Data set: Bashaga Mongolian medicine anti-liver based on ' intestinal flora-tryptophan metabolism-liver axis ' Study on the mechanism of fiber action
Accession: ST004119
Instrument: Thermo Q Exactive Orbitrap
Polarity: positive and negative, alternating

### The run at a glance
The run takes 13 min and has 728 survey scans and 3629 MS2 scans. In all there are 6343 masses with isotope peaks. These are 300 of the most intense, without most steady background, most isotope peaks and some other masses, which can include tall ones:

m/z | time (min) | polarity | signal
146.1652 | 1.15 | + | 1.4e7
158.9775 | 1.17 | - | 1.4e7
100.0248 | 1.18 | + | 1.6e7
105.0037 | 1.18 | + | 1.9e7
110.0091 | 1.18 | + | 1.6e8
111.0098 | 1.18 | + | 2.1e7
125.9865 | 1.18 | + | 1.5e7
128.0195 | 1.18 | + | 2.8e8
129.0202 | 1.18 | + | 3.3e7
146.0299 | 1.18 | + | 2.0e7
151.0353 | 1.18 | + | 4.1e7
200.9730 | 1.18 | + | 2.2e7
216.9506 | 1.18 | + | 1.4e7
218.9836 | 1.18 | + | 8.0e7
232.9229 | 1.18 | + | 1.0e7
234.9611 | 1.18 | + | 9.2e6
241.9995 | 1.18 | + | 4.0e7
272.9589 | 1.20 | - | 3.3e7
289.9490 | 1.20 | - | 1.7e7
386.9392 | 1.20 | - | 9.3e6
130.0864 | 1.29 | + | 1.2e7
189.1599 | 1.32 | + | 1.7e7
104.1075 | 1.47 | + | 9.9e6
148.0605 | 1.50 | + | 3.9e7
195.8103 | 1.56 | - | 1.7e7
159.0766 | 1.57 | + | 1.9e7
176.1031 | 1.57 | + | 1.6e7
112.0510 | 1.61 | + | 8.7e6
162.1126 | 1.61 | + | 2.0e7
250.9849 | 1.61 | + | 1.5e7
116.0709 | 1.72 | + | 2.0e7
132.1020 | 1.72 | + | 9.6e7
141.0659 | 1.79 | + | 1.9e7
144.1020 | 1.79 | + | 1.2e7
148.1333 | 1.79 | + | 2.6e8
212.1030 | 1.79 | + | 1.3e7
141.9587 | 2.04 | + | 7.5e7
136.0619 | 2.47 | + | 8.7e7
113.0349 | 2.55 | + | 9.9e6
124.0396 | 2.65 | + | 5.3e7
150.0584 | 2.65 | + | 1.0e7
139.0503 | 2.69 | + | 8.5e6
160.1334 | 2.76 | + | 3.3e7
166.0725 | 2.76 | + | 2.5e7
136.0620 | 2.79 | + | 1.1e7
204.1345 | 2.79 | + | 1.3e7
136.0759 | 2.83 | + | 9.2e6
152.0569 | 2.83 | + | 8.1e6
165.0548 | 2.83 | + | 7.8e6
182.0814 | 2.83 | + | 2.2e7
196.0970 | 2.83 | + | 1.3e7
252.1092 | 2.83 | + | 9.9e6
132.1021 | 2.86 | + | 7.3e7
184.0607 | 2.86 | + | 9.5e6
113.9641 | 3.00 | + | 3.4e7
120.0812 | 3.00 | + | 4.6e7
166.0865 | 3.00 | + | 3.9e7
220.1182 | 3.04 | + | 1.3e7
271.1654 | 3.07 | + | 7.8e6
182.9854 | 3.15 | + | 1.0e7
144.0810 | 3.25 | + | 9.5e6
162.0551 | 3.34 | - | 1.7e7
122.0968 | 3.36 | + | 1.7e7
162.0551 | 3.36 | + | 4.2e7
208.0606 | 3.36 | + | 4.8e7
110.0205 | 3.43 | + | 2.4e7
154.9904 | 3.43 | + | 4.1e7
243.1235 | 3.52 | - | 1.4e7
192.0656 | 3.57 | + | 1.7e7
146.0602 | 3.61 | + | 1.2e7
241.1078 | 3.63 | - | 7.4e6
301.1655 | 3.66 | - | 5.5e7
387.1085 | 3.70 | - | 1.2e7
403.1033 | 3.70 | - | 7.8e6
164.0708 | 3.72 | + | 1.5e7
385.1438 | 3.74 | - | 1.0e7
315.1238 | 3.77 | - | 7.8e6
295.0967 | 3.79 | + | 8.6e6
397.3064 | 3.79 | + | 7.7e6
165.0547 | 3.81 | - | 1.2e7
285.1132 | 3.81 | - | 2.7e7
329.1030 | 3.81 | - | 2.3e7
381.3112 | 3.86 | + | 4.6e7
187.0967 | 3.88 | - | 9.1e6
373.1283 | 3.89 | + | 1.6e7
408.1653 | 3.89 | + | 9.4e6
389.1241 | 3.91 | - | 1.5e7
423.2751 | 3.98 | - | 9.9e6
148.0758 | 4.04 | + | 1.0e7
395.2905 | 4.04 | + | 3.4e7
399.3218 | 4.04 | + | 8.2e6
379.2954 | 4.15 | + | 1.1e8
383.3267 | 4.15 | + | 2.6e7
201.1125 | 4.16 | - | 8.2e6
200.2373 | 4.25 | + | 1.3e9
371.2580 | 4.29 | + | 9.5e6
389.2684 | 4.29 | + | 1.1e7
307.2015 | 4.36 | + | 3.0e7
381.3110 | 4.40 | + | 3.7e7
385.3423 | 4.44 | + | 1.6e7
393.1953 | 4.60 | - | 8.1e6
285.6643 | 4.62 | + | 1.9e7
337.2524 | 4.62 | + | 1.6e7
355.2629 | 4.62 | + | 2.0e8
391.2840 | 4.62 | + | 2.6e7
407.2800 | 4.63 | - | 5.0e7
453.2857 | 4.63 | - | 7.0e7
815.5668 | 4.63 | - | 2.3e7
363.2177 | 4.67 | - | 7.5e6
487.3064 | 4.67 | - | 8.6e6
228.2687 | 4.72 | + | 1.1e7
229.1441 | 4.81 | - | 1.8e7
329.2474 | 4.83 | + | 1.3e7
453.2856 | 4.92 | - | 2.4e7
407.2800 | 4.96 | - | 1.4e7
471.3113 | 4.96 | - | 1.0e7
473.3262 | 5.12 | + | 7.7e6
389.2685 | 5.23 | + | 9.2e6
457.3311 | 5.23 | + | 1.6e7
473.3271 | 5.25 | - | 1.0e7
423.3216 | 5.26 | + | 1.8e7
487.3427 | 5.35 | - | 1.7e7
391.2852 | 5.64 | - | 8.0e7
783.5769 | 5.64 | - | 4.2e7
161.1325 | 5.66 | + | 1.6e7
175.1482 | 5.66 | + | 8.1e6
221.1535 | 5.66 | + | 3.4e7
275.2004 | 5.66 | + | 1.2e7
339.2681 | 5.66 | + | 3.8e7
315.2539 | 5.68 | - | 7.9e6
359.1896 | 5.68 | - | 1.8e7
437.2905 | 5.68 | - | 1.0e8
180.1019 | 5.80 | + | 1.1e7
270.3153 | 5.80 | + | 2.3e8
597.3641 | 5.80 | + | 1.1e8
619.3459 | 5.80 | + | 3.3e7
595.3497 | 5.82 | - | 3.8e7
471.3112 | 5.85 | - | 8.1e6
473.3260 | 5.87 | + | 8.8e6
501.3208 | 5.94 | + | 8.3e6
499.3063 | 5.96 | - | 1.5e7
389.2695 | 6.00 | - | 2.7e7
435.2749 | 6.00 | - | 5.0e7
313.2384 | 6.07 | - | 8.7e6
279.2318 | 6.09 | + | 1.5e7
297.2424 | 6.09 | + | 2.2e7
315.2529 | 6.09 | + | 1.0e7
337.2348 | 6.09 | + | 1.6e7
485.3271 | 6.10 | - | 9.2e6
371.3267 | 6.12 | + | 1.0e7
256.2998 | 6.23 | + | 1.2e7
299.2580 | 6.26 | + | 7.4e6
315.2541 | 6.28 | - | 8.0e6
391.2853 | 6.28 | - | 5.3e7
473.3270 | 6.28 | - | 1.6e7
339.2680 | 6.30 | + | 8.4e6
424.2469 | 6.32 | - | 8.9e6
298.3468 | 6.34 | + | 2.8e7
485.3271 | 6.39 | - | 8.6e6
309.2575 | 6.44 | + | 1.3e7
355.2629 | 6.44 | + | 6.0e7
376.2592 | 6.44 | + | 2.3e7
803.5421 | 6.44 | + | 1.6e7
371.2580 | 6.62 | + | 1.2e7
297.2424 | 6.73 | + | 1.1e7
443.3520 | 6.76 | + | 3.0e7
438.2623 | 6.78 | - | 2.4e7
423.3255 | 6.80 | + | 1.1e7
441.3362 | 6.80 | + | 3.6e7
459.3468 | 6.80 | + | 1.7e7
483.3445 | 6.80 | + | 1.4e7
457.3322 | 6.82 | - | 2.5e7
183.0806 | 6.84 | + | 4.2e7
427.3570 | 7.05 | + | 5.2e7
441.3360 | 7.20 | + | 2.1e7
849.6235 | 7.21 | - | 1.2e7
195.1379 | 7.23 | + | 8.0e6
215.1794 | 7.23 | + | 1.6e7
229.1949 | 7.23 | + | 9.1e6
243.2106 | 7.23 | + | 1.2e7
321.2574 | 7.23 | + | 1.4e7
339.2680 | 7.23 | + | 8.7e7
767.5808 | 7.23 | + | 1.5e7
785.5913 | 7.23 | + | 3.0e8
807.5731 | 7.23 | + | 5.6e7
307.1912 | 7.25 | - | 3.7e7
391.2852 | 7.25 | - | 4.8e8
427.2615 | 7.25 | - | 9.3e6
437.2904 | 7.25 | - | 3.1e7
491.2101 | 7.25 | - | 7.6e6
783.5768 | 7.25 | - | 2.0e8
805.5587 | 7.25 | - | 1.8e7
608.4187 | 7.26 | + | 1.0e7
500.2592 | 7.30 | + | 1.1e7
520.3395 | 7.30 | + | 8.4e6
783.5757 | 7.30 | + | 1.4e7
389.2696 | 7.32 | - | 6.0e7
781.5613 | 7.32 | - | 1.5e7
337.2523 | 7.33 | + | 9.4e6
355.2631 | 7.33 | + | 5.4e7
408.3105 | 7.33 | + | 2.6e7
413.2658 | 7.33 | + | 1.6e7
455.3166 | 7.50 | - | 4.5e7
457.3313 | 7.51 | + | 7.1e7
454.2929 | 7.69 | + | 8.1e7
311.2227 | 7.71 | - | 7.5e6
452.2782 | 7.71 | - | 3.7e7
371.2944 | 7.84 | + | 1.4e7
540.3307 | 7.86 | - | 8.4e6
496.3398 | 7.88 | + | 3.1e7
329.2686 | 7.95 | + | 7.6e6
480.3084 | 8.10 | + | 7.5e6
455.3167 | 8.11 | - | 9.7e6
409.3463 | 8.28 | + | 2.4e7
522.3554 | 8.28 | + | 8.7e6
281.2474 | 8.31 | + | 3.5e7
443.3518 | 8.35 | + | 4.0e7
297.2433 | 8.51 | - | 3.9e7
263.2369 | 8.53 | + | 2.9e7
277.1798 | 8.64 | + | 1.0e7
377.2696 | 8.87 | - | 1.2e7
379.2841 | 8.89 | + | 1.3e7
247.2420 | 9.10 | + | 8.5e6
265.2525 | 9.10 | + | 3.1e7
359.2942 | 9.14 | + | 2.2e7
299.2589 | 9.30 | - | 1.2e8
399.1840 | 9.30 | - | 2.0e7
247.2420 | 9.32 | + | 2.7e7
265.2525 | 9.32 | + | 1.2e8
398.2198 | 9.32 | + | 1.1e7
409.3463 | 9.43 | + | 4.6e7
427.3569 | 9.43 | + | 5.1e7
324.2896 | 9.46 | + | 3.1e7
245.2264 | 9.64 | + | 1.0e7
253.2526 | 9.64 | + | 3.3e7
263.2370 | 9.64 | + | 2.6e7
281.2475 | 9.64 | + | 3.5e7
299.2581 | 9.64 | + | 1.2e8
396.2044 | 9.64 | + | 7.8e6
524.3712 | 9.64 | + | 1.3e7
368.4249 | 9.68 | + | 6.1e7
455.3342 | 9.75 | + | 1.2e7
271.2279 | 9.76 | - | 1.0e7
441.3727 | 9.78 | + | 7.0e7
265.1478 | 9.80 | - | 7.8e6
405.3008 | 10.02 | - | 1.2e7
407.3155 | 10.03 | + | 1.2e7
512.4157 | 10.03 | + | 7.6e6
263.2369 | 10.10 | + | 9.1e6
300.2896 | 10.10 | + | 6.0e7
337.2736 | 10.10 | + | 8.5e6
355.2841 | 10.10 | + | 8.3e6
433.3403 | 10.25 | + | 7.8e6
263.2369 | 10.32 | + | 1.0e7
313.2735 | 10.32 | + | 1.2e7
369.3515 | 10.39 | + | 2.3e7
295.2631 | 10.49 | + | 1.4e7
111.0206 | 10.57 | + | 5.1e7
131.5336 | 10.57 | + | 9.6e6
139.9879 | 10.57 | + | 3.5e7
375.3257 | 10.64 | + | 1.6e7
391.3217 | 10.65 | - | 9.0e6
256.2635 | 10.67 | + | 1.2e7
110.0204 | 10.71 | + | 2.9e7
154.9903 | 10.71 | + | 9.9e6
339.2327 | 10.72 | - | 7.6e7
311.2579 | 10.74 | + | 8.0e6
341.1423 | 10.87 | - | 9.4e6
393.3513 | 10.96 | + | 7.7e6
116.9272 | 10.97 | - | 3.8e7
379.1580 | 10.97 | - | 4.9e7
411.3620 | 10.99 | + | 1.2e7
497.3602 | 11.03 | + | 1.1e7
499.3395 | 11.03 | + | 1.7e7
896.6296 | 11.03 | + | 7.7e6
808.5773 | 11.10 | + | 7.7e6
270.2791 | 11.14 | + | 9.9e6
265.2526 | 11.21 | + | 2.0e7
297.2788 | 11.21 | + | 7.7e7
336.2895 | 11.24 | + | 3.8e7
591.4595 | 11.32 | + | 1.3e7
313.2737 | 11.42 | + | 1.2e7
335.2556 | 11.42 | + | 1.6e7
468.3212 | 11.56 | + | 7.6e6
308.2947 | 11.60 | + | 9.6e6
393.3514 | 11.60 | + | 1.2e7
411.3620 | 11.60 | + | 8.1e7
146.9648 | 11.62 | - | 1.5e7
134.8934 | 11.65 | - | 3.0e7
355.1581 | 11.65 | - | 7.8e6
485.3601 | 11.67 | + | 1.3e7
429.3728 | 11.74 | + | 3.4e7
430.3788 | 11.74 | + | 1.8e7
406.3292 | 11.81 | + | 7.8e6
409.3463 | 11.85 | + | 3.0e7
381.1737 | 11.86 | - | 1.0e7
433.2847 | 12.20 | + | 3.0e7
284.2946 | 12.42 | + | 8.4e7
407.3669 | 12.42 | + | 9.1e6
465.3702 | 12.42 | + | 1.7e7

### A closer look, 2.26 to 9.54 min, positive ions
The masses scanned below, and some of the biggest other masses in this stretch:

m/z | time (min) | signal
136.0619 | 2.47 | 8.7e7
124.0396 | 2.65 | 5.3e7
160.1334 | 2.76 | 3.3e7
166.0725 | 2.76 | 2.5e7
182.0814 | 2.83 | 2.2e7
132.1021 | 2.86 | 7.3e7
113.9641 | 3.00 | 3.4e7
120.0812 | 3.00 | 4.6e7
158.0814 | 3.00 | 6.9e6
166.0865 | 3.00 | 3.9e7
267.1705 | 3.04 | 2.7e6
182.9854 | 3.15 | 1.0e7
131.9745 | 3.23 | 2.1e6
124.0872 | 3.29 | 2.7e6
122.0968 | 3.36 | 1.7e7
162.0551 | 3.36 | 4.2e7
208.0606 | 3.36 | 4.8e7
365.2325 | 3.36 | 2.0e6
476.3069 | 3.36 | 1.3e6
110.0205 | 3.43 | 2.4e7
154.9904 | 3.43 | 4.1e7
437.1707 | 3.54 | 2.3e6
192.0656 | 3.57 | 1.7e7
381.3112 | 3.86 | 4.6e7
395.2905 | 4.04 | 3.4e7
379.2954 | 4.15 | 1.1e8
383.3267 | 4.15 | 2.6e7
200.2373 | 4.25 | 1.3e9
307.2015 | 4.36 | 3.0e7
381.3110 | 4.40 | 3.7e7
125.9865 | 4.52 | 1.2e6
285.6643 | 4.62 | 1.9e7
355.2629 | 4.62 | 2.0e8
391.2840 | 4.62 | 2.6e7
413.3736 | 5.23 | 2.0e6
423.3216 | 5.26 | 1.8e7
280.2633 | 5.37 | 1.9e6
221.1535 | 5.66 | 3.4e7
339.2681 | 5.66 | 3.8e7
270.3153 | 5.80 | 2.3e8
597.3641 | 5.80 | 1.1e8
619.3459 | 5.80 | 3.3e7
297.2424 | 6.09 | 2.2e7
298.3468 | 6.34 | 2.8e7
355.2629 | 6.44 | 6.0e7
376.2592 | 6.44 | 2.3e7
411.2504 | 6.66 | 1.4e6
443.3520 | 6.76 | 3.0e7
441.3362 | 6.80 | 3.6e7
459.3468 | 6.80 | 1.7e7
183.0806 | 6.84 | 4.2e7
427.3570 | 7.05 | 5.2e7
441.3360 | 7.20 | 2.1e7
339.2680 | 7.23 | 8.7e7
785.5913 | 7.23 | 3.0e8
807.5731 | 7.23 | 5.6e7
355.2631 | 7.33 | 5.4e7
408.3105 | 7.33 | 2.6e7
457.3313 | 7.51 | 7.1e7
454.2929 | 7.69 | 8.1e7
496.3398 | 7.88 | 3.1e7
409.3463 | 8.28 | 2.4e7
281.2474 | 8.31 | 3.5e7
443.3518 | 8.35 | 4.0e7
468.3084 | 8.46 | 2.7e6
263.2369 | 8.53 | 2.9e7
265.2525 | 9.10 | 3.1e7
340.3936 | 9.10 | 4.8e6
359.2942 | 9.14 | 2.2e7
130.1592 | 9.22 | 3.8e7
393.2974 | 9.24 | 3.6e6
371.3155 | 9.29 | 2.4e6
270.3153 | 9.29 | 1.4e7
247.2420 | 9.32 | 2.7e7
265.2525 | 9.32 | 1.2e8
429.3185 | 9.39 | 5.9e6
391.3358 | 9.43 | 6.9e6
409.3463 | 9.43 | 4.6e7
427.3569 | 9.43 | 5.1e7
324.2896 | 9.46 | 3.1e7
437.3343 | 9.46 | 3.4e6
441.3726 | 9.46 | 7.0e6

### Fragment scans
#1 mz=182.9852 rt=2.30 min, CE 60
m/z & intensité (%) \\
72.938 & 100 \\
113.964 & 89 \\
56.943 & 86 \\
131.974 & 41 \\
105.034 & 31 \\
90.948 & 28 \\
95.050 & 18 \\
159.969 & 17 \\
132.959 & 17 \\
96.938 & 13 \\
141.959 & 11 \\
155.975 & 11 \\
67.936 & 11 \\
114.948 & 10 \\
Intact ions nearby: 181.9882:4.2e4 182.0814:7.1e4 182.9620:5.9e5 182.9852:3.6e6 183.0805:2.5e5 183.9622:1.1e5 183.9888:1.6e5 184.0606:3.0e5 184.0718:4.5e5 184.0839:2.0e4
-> Likely inorganic or metal-containing ion. Confidence 0.80.

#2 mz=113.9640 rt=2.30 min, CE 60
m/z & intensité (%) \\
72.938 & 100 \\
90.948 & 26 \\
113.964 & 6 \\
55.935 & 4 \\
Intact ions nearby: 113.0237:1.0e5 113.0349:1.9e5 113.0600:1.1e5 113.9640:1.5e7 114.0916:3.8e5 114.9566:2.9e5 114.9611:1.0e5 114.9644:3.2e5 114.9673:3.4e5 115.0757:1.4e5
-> Likely iron adduct ion: FeC2H4NO+. Confidence 0.97.

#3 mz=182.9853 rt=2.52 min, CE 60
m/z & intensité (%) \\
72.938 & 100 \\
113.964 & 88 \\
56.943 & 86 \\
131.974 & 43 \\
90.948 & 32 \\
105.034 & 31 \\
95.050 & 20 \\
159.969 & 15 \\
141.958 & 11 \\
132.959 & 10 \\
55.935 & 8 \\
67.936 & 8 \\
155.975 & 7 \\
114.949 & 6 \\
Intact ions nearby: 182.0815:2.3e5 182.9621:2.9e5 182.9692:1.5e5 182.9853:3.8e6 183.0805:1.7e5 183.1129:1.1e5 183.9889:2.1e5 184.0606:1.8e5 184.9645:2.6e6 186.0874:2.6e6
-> Likely inorganic or metal-containing ion. Confidence 0.80.

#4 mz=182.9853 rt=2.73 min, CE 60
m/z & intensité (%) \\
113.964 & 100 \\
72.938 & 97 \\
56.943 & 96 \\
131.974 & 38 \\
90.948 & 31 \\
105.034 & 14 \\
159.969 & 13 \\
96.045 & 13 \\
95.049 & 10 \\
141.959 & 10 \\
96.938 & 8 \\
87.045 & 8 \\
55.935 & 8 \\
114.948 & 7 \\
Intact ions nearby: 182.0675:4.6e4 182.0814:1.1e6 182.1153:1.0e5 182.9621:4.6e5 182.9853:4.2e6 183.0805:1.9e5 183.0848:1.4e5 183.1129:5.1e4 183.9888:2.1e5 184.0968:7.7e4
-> Likely inorganic or metal-containing ion. Confidence 0.80.

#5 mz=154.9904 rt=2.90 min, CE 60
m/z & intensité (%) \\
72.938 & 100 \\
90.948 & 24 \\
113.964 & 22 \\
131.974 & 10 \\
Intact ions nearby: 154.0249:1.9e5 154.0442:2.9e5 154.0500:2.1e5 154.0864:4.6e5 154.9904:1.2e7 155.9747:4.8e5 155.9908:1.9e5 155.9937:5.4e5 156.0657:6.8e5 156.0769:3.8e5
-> Likely inorganic or metal-containing ion. Confidence 0.80.

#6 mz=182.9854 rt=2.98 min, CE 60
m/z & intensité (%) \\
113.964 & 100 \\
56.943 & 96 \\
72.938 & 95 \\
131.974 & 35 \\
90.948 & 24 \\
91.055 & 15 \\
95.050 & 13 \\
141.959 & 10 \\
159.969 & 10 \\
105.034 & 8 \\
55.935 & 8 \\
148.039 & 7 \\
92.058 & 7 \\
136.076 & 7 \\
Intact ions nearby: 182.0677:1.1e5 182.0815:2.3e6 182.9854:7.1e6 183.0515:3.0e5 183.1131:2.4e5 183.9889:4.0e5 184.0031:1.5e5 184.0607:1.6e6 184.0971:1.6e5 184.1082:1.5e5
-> Likely inorganic or metal-containing ion. Confidence 0.80.

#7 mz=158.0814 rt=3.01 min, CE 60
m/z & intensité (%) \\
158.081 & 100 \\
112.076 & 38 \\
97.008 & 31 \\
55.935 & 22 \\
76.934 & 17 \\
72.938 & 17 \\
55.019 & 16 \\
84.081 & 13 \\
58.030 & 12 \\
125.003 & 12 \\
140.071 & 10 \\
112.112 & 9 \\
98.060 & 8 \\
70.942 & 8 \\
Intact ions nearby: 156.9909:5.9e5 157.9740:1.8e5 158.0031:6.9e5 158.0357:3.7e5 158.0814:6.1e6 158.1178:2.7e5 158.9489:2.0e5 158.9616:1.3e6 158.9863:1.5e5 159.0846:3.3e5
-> The ion is C7H12NO3+.

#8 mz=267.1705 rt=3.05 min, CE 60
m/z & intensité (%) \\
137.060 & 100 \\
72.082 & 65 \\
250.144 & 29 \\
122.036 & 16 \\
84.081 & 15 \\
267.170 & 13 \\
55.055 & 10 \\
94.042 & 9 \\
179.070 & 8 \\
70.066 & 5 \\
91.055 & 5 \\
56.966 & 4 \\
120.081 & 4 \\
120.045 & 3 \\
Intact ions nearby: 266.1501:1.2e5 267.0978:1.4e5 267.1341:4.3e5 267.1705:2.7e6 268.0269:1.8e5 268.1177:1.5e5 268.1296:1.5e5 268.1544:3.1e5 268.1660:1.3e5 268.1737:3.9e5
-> Likely COc1cc(CCC(=O)NCCCCN)ccc1O (C14H22N2O3, [M+H]+). Confidence 0.74. Likely class: Phenols.
Ranked candidates for C14H22N2O3 [M+H]+: COc1cc(CCC(=O)NCCCCN)ccc1O (74%) | other (26%)
Peak formulas, by exact mass: m/z 55.055 C4H7+ | m/z 70.066 C4H8N+ | m/z 72.082 C4H10N+ (piece *CCCCN) | m/z 84.081 C5H10N+ | m/z 91.055 C7H7+ benzyl/tropylium | m/z 122.036 C7H6O2+• | m/z 137.060 C8H9O2+ (piece *Cc1ccc(O)c(OC)c1) | m/z 179.070 C10H11O3+ (piece *C(=O)CCc1ccc(O)c(OC)c1) | m/z 267.170 precursor

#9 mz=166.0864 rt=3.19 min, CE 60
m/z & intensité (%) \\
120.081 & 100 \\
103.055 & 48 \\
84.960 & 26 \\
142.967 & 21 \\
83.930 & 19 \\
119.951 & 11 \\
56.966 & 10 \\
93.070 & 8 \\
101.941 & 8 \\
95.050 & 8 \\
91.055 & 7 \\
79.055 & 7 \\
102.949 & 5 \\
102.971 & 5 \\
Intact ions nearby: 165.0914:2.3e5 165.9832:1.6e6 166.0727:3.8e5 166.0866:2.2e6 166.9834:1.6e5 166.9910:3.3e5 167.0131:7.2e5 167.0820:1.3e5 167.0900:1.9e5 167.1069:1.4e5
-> Likely Phenylalanine, NC(Cc1ccccc1)C(=O)O (C9H11NO2, [M+H]+). Confidence 0.84.
Ranked candidates for C9H11NO2 [M+H]+: Phenylalanine, NC(Cc1ccccc1)C(=O)O (84%) | other (16%)
Peak formulas, by exact mass: m/z 79.055 C6H7+ (piece *c1ccccc1) | m/z 91.055 C7H7+ benzyl/tropylium | m/z 93.070 C7H9+ (piece *Cc1ccccc1) | m/z 95.050 C6H7O+ (C3H5NO lost) | m/z 103.055 C8H7+ (CH5NO2 lost) | m/z 120.081 C8H10N+ phenylalanine immonium

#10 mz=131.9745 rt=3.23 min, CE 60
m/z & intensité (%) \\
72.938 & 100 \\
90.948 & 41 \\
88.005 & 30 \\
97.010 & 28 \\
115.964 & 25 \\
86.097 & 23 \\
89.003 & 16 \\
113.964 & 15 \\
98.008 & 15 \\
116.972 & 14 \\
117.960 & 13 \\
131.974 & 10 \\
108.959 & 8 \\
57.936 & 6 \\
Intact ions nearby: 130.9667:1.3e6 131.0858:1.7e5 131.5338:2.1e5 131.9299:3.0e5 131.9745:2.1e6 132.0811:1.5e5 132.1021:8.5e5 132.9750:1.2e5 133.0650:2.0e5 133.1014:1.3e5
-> Likely iron adduct ion: FeC2H6NO2+. Confidence 0.97.

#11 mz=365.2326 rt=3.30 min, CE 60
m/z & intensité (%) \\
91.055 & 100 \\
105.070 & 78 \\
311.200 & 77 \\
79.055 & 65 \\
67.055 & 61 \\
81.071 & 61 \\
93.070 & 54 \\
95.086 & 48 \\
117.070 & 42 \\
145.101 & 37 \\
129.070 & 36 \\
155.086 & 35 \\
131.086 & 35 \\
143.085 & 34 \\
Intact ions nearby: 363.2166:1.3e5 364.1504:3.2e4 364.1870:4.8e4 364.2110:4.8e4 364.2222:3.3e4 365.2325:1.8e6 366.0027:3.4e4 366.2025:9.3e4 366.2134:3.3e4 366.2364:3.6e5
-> Small ions: 155.086 C12H11+, 129.070 C10H9+, 117.070 C9H9+, 105.070 C8H9+, 95.086 C7H11+, 93.070 C7H9+, 91.055 C7H7+, 81.071 C6H9+, 79.055 C6H7+, 67.055 C5H7+. Often a marker: 91.055 (benzyl or tropylium); isomers are possible. No confident formula. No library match.

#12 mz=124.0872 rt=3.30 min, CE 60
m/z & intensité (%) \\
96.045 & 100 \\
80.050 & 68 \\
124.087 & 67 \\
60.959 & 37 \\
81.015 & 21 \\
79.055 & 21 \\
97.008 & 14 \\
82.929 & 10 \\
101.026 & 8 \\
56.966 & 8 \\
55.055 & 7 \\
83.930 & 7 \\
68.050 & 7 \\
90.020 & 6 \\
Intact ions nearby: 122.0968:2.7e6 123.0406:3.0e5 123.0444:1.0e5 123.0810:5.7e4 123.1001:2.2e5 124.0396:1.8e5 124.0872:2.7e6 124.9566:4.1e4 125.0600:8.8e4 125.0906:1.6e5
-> The ion is C6H10N3+. This scan alone may not settle the call.

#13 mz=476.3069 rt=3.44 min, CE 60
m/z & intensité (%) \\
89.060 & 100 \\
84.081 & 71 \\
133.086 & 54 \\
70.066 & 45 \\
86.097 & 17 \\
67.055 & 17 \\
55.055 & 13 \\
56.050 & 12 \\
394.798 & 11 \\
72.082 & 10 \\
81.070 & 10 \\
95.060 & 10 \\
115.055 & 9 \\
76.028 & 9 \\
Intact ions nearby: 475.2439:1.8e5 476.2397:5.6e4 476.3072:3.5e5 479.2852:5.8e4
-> Best ion formula, uncertain: C20H46NO11+. Confidence 0.57.
Peak formulas, by exact mass: m/z 55.055 C4H7+ | m/z 67.055 C5H7+ | m/z 81.070 C6H9+ | m/z 89.060 C4H9O2+ | m/z 115.055 C9H7+ | m/z 133.086 C6H13O3+

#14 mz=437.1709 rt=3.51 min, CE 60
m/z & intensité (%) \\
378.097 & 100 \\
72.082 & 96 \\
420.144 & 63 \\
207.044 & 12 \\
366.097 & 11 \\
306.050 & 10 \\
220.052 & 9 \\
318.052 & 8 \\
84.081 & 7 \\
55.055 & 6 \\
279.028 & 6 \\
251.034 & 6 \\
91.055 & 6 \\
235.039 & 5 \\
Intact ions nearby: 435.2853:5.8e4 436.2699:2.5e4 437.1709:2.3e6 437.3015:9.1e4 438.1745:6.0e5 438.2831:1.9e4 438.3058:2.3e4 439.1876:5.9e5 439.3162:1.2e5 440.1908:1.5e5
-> Ion C24H25N2O6+, likely [M+H]+ of C24H24N2O6; structure open.

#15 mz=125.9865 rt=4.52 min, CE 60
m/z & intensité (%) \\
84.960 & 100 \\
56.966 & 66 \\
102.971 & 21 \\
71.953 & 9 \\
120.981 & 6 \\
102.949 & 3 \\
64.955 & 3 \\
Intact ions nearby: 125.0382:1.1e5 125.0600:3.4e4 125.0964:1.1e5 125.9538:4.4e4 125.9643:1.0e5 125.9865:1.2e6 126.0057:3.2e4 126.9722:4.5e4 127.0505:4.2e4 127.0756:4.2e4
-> Likely calcium adduct ion: CaC3H4NO2+. Confidence 0.65.

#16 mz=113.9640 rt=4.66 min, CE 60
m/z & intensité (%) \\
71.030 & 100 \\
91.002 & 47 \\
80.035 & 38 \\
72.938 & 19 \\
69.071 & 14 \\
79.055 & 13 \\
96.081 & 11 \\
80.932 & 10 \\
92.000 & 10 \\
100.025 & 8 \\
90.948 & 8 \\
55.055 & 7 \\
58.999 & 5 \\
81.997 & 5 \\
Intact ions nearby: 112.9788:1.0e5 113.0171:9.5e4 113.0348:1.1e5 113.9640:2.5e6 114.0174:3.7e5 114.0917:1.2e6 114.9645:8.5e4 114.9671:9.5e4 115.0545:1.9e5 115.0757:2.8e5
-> No confident formula. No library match.

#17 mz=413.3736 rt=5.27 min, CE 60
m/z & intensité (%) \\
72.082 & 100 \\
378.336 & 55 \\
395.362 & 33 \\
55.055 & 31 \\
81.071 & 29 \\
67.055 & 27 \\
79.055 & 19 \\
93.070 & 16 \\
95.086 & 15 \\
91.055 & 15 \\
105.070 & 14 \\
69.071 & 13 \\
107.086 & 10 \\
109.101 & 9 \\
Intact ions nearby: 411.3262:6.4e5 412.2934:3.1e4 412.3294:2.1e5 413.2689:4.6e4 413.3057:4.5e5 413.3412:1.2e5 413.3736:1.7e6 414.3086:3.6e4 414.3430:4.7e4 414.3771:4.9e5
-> Ion C24H49N2O3+, likely [M+H]+ of C24H48N2O3; structure open. Confidence 0.85.
Peak formulas, by exact mass: m/z 55.055 C4H7+ | m/z 67.055 C5H7+ | m/z 69.071 C5H9+ | m/z 72.082 C4H10N+ | m/z 79.055 C6H7+ | m/z 81.071 C6H9+ | m/z 91.055 C7H7+ | m/z 93.070 C7H9+ | m/z 95.086 C7H11+ | m/z 105.070 C8H9+ | m/z 107.086 C8H11+ | m/z 109.101 C8H13+

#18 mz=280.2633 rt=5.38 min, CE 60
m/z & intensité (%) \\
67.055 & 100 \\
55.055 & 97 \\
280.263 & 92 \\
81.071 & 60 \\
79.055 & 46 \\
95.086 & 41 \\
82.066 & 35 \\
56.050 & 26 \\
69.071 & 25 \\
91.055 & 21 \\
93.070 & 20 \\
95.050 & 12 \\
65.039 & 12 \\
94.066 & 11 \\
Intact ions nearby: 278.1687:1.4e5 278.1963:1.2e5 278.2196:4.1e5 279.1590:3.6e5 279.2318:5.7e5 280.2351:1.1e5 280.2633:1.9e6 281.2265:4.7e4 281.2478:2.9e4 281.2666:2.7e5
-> Small ions: 95.086 C7H11+, 95.050 C6H7O+, 94.066 C6H8N+, 93.070 C7H9+, 82.066 C5H8N+, 81.071 C6H9+, 79.055 C6H7+, 69.071 C5H9+, 67.055 C5H7+. No confident formula. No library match.

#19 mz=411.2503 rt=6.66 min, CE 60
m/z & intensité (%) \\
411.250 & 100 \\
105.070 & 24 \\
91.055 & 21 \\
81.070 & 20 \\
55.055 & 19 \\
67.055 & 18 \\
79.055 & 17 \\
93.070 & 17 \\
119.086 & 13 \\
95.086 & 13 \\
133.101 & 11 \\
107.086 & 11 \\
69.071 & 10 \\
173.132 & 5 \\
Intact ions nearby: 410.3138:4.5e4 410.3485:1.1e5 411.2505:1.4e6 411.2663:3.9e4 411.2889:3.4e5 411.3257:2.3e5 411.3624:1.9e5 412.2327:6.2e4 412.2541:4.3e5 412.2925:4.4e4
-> Small ions: 133.101 C10H13+, 119.086 C9H11+, 107.086 C8H11+, 105.070 C8H9+, 95.086 C7H11+, 93.070 C7H9+, 91.055 C7H7+, 81.070 C6H9+, 79.055 C6H7+, 69.071 C5H9+. Often a marker: 91.055 (benzyl or tropylium); isomers are possible. Candidate ion formulas, none certain: C24H36NaO4+ 0.30. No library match.

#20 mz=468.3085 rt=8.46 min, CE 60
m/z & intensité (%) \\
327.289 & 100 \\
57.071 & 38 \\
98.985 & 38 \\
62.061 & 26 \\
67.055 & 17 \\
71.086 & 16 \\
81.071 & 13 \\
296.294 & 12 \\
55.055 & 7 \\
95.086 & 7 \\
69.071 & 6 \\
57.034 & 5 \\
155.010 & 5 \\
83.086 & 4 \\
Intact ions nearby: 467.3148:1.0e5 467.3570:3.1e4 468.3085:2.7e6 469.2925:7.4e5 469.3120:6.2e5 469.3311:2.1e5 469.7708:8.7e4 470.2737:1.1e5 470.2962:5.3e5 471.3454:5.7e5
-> The ion is C22H47NO7P+. Confidence 1.00. Likely class: Glycerophospholipids.
Peak formulas, by exact mass: m/z 55.055 C4H7+ | m/z 57.034 C3H5O+ | m/z 57.071 C4H9+ | m/z 62.061 C2H8NO+ | m/z 67.055 C5H7+ | m/z 69.071 C5H9+ | m/z 71.086 C5H11+ | m/z 81.071 C6H9+ | m/z 83.086 C6H11+ | m/z 95.086 C7H11+ | m/z 98.985 H4O4P+

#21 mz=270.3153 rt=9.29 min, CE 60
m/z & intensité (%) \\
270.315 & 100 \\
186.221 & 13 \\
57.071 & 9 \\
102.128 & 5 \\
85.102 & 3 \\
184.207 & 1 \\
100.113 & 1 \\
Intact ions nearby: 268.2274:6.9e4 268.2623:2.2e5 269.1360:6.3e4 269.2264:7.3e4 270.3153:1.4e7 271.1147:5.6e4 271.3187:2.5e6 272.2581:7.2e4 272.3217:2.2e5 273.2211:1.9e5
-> The ion is C18H40N+. Confidence 1.00. Likely class: Organonitrogen compounds.
Peak formulas, by exact mass: m/z 57.071 C4H9+ | m/z 85.102 C6H13+ | m/z 100.113 C6H14N+ | m/z 102.128 C6H16N+ | m/z 184.207 C12H26N+ (C6H14 lost) | m/z 270.315 precursor

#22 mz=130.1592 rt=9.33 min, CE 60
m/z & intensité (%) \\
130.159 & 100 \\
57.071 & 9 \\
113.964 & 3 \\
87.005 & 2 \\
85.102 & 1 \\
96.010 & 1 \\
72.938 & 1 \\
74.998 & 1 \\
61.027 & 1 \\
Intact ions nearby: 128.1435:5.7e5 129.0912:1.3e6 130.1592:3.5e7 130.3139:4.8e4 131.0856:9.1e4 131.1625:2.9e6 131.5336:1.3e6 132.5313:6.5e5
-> Best ion formula, uncertain: C8H20N+. Confidence 0.57.
Peak formulas, by exact mass: m/z 57.071 C4H9+ (C4H11N lost) | m/z 85.102 C6H13+ (C2H7N lost) | m/z 130.159 precursor

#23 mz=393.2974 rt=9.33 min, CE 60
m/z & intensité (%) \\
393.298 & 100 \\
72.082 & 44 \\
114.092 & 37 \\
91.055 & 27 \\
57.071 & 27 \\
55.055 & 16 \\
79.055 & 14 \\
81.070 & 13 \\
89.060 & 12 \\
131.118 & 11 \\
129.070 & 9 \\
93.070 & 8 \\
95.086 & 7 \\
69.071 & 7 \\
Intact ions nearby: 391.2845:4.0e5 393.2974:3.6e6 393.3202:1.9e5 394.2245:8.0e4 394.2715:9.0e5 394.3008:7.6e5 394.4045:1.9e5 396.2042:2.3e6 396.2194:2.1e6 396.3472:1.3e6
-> Ion C22H42NaO4+, likely [M+Na]+ of C22H42O4; structure open. This scan alone may not settle the call. Confidence 0.76.
Peak formulas, by exact mass: m/z 55.055 C4H7+ | m/z 57.071 C4H9+ | m/z 69.071 C5H9+ | m/z 79.055 C6H7+ | m/z 81.070 C6H9+ | m/z 91.055 C7H7+ | m/z 93.070 C7H9+ | m/z 95.086 C7H11+ | m/z 129.070 C10H9+ | m/z 393.298 precursor

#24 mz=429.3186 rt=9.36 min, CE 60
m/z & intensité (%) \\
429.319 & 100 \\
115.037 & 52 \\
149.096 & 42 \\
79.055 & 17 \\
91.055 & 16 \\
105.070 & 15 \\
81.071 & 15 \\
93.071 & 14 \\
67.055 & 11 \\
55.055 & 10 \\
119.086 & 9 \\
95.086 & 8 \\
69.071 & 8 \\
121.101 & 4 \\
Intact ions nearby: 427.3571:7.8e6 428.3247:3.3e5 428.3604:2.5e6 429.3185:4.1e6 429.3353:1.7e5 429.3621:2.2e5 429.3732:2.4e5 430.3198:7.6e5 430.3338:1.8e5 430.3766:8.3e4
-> Ion C22H46NaO6+, likely [M+Na]+ of C22H46O6; structure open. Confidence 0.75.
Peak formulas, by exact mass: m/z 55.055 C4H7+ | m/z 67.055 C5H7+ | m/z 69.071 C5H9+ | m/z 79.055 C6H7+ | m/z 81.071 C6H9+ | m/z 91.055 C7H7+ | m/z 93.071 C7H9+ | m/z 95.086 C7H11+ | m/z 105.070 C8H9+ | m/z 115.037 C3H8NaO3+ | m/z 119.086 C9H11+ | m/z 121.101 C9H13+ | m/z 149.096 C10H13O+ | m/z 429.319 precursor

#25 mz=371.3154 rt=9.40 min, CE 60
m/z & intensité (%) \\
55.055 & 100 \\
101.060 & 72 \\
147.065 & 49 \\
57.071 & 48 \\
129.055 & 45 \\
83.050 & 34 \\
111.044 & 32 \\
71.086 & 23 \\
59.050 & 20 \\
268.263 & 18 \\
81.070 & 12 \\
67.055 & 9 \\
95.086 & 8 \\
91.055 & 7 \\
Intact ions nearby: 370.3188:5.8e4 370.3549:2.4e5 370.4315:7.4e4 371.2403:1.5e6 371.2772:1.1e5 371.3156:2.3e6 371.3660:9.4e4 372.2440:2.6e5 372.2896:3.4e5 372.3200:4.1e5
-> Tentatively Di(2-ethylhexyl) adipate, CCCCC(CC)COC(=O)CCCCC(=O)OCC(CC)CCCC (C22H42O4, [M+H]+). Confidence 0.55. Likely class: Fatty Acyls.
Ranked candidates for C22H42O4 [M+H]+: Di(2-ethylhexyl) adipate, CCCCC(CC)COC(=O)CCCCC(=O)OCC(CC)CCCC (55%) | other (45%)
Peak formulas, by exact mass: m/z 55.055 C4H7+ | m/z 57.071 C4H9+ | m/z 59.050 C3H7O+ | m/z 67.055 C5H7+ | m/z 71.086 C5H11+ | m/z 81.070 C6H9+ | m/z 83.050 C5H7O+ | m/z 91.055 C7H7+ | m/z 95.086 C7H11+ | m/z 101.060 C5H9O2+ | m/z 111.044 C6H7O2+ | m/z 129.055 C6H9O3+ | m/z 147.065 C6H11O4+

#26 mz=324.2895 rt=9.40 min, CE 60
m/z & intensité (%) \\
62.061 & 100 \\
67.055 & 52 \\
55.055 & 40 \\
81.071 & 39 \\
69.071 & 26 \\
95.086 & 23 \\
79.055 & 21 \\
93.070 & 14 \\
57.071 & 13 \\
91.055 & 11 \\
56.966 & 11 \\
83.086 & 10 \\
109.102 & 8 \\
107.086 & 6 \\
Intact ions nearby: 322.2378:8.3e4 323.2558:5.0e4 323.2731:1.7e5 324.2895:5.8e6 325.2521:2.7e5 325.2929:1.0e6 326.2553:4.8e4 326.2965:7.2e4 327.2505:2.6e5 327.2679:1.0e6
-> A weak lead: NAE 18:2, C20H37NO2, [M+H]+. Confidence 0.90.
Peak formulas, by exact mass: m/z 55.055 C4H7+ | m/z 57.071 C4H9+ | m/z 62.061 C2H8NO+ | m/z 67.055 C5H7+ | m/z 69.071 C5H9+ | m/z 79.055 C6H7+ | m/z 81.071 C6H9+ | m/z 83.086 C6H11+ | m/z 91.055 C7H7+ | m/z 93.070 C7H9+ | m/z 95.086 C7H11+ | m/z 107.086 C8H11+ | m/z 109.102 C8H13+

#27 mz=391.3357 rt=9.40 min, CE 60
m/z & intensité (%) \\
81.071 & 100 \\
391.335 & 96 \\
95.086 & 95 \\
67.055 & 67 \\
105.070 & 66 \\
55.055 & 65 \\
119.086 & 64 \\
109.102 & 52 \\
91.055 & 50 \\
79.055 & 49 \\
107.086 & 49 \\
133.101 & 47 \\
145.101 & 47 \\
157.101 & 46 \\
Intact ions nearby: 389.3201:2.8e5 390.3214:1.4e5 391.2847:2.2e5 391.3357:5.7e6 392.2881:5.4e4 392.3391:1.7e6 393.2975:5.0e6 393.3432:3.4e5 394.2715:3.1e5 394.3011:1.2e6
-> Small ions: 119.086 C9H11+, 109.102 C8H13+, 107.086 C8H11+, 105.070 C8H9+, 95.086 C7H11+, 91.055 C7H7+, 81.071 C6H9+, 79.055 C6H7+. Often a marker: 91.055 (benzyl or tropylium); isomers are possible. No confident formula. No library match.

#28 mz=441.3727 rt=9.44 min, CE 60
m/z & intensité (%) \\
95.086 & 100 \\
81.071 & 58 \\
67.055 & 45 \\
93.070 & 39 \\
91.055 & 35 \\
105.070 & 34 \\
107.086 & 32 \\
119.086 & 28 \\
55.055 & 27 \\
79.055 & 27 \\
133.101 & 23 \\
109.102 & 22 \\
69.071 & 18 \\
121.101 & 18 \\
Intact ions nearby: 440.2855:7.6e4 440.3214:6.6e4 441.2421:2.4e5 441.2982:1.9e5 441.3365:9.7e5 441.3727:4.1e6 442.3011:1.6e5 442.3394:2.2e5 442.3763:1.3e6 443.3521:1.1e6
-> Ion C30H49O2+, likely [M+H]+ of C30H48O2; structure open. Confidence 0.81. Likely class: Prenol lipids.
Ranked candidates for C30H48O2 [M+H]+: Soyaspongenol C, CC1(C)C=CC2(C)CCC3(C)C(=CCC4C5(C)CCC(O)C(C)(CO)C5CCC43C)C2C1 (8%) | betulone, C=C(C)C1CCC2(CO)CCC3(C)C(CCC4C5(C)CCC(=O)C(C)(C)C5CCC43C)C12 (8%) | allobetulone, CC1(C)CCC23CCC4(C)C(CCC5C6(C)CCC(=O)C(C)(C)C6CCC54C)C2C1OC3 (6%) | other (78%)
Peak formulas, by exact mass: m/z 55.055 C4H7+ | m/z 67.055 C5H7+ | m/z 69.071 C5H9+ | m/z 79.055 C6H7+ | m/z 81.071 C6H9+ | m/z 91.055 C7H7+ | m/z 93.070 C7H9+ | m/z 95.086 C7H11+ | m/z 105.070 C8H9+ | m/z 107.086 C8H11+ | m/z 109.102 C8H13+ | m/z 119.086 C9H11+ | m/z 121.101 C9H13+ | m/z 133.101 C10H13+

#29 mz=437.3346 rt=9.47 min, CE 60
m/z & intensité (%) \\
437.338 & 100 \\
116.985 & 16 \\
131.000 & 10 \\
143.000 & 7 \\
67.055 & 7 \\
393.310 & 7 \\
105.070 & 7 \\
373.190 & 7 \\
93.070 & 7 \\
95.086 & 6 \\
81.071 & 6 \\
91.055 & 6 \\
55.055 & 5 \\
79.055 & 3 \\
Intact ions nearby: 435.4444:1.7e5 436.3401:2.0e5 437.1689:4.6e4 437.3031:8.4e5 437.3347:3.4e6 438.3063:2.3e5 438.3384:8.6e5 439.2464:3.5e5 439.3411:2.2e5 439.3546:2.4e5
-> Small ions: 105.070 C8H9+, 95.086 C7H11+, 93.070 C7H9+, 91.055 C7H7+, 81.071 C6H9+, 79.055 C6H7+. Often a marker: 91.055 (benzyl or tropylium); isomers are possible. No confident formula. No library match.

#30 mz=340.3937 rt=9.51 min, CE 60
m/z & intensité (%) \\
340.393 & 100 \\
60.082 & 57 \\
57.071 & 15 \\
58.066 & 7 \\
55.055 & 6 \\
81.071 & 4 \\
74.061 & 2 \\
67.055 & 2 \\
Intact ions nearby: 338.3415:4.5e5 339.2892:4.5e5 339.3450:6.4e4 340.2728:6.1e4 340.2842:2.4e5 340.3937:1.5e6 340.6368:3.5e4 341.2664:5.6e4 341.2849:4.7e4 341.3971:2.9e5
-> Ion C23H50N+, likely [M]+ of C23H50N; structure open. Confidence 0.70. Likely class: Organonitrogen compounds.
Peak formulas, by exact mass: m/z 55.055 C4H7+ | m/z 57.071 C4H9+ | m/z 58.066 C3H8N+ | m/z 60.082 C3H10N+ | m/z 340.393 precursor

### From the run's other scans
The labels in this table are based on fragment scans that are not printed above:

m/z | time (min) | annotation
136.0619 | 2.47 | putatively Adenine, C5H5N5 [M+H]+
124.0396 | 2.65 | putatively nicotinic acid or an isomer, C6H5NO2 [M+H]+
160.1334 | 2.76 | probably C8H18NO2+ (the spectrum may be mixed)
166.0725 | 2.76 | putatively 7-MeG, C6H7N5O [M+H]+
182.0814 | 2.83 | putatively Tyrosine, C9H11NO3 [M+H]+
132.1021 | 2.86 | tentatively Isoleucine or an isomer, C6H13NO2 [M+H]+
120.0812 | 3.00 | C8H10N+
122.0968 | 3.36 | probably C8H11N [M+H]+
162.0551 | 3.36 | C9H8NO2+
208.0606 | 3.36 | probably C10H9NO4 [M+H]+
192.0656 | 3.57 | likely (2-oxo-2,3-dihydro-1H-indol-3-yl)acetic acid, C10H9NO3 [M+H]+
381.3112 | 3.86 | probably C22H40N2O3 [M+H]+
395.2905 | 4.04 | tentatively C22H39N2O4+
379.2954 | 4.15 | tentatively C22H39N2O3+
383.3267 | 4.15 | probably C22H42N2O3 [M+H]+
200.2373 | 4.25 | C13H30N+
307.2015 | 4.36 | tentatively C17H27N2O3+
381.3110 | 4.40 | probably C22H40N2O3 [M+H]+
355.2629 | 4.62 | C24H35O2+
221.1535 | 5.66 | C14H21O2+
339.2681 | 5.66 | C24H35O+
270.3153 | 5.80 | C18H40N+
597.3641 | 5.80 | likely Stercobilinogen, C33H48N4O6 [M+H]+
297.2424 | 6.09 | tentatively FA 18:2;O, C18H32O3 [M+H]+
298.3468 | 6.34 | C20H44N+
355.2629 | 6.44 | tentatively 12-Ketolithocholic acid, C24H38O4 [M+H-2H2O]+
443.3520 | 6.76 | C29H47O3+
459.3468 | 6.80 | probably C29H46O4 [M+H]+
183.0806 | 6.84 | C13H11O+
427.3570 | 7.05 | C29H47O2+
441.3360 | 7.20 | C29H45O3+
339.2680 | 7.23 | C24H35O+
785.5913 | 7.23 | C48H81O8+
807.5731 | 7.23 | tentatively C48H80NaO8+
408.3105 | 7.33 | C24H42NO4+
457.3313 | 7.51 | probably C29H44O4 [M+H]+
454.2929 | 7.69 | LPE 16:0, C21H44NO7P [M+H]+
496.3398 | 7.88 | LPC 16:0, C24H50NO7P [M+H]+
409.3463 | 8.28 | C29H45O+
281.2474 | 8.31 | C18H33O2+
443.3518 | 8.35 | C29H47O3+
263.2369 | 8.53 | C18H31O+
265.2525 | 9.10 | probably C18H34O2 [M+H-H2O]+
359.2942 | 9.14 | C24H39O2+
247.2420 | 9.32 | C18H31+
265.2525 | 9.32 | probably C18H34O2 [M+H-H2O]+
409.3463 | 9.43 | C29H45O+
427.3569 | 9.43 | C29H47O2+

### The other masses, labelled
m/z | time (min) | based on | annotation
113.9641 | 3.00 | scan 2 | probably an iron adduct ion
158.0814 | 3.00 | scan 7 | probably C7H12NO3+
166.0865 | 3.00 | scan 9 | likely Phenylalanine, C9H11NO2 [M+H]+
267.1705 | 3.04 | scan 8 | likely COc1cc(CCC(=O)NCCCCN)ccc1O, C14H22N2O3 [M+H]+
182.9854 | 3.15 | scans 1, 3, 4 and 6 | probably an inorganic or metal-containing ion
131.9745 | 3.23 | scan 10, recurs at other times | probably an iron adduct ion (perhaps background, or a peak's tail)
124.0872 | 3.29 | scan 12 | probably C6H10N3+
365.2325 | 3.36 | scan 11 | unknown
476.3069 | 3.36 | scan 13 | tentatively C20H46NO11+
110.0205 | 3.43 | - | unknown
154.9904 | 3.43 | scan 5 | probably an inorganic or metal-containing ion
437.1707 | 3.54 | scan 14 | probably C24H24N2O6 [M+H]+
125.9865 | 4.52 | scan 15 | probably a calcium adduct ion
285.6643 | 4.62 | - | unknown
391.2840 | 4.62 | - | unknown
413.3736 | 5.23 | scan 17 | probably C24H48N2O3 [M+H]+
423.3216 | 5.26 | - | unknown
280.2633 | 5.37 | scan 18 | unknown
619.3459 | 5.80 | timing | probably [M+Na]+ of the molecule that gives 597.3641 (likely Stercobilinogen)
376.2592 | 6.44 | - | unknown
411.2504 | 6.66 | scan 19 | unknown
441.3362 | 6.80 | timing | probably [M+H-H2O]+ of the molecule that gives 459.3468 (C29H46O4)
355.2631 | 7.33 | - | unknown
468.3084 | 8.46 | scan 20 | C22H47NO7P+
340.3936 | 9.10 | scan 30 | probably C23H50N [M]+
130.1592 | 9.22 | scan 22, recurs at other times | tentatively C8H20N+ (perhaps background, or a peak's tail)
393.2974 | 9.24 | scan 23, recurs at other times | probably C22H42O4 [M+Na]+ (perhaps background, or a peak's tail)
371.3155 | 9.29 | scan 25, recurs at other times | tentatively Di(2-ethylhexyl) adipate, C22H42O4 [M+H]+, usually a lab contaminant (perhaps background, or a peak's tail)
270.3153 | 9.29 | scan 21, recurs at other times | C18H40N+ (perhaps background, or a peak's tail)
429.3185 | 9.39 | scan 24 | probably C22H46O6 [M+Na]+
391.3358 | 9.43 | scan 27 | unknown
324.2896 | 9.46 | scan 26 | tentatively NAE 18:2, C20H37NO2 [M+H]+
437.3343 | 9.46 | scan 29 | unknown
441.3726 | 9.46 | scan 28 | probably C30H48O2 [M+H]+

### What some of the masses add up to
- At 5.80 min, 2 masses probably come from one molecule, likely Stercobilinogen (C33H48N4O6): 597.3641 [M+H]+ and 619.3459 [M+Na]+.
- At 6.80 min, 2 masses probably come from one molecule, C29H46O4: 459.3468 [M+H]+ and 441.3362 [M+H-H2O]+.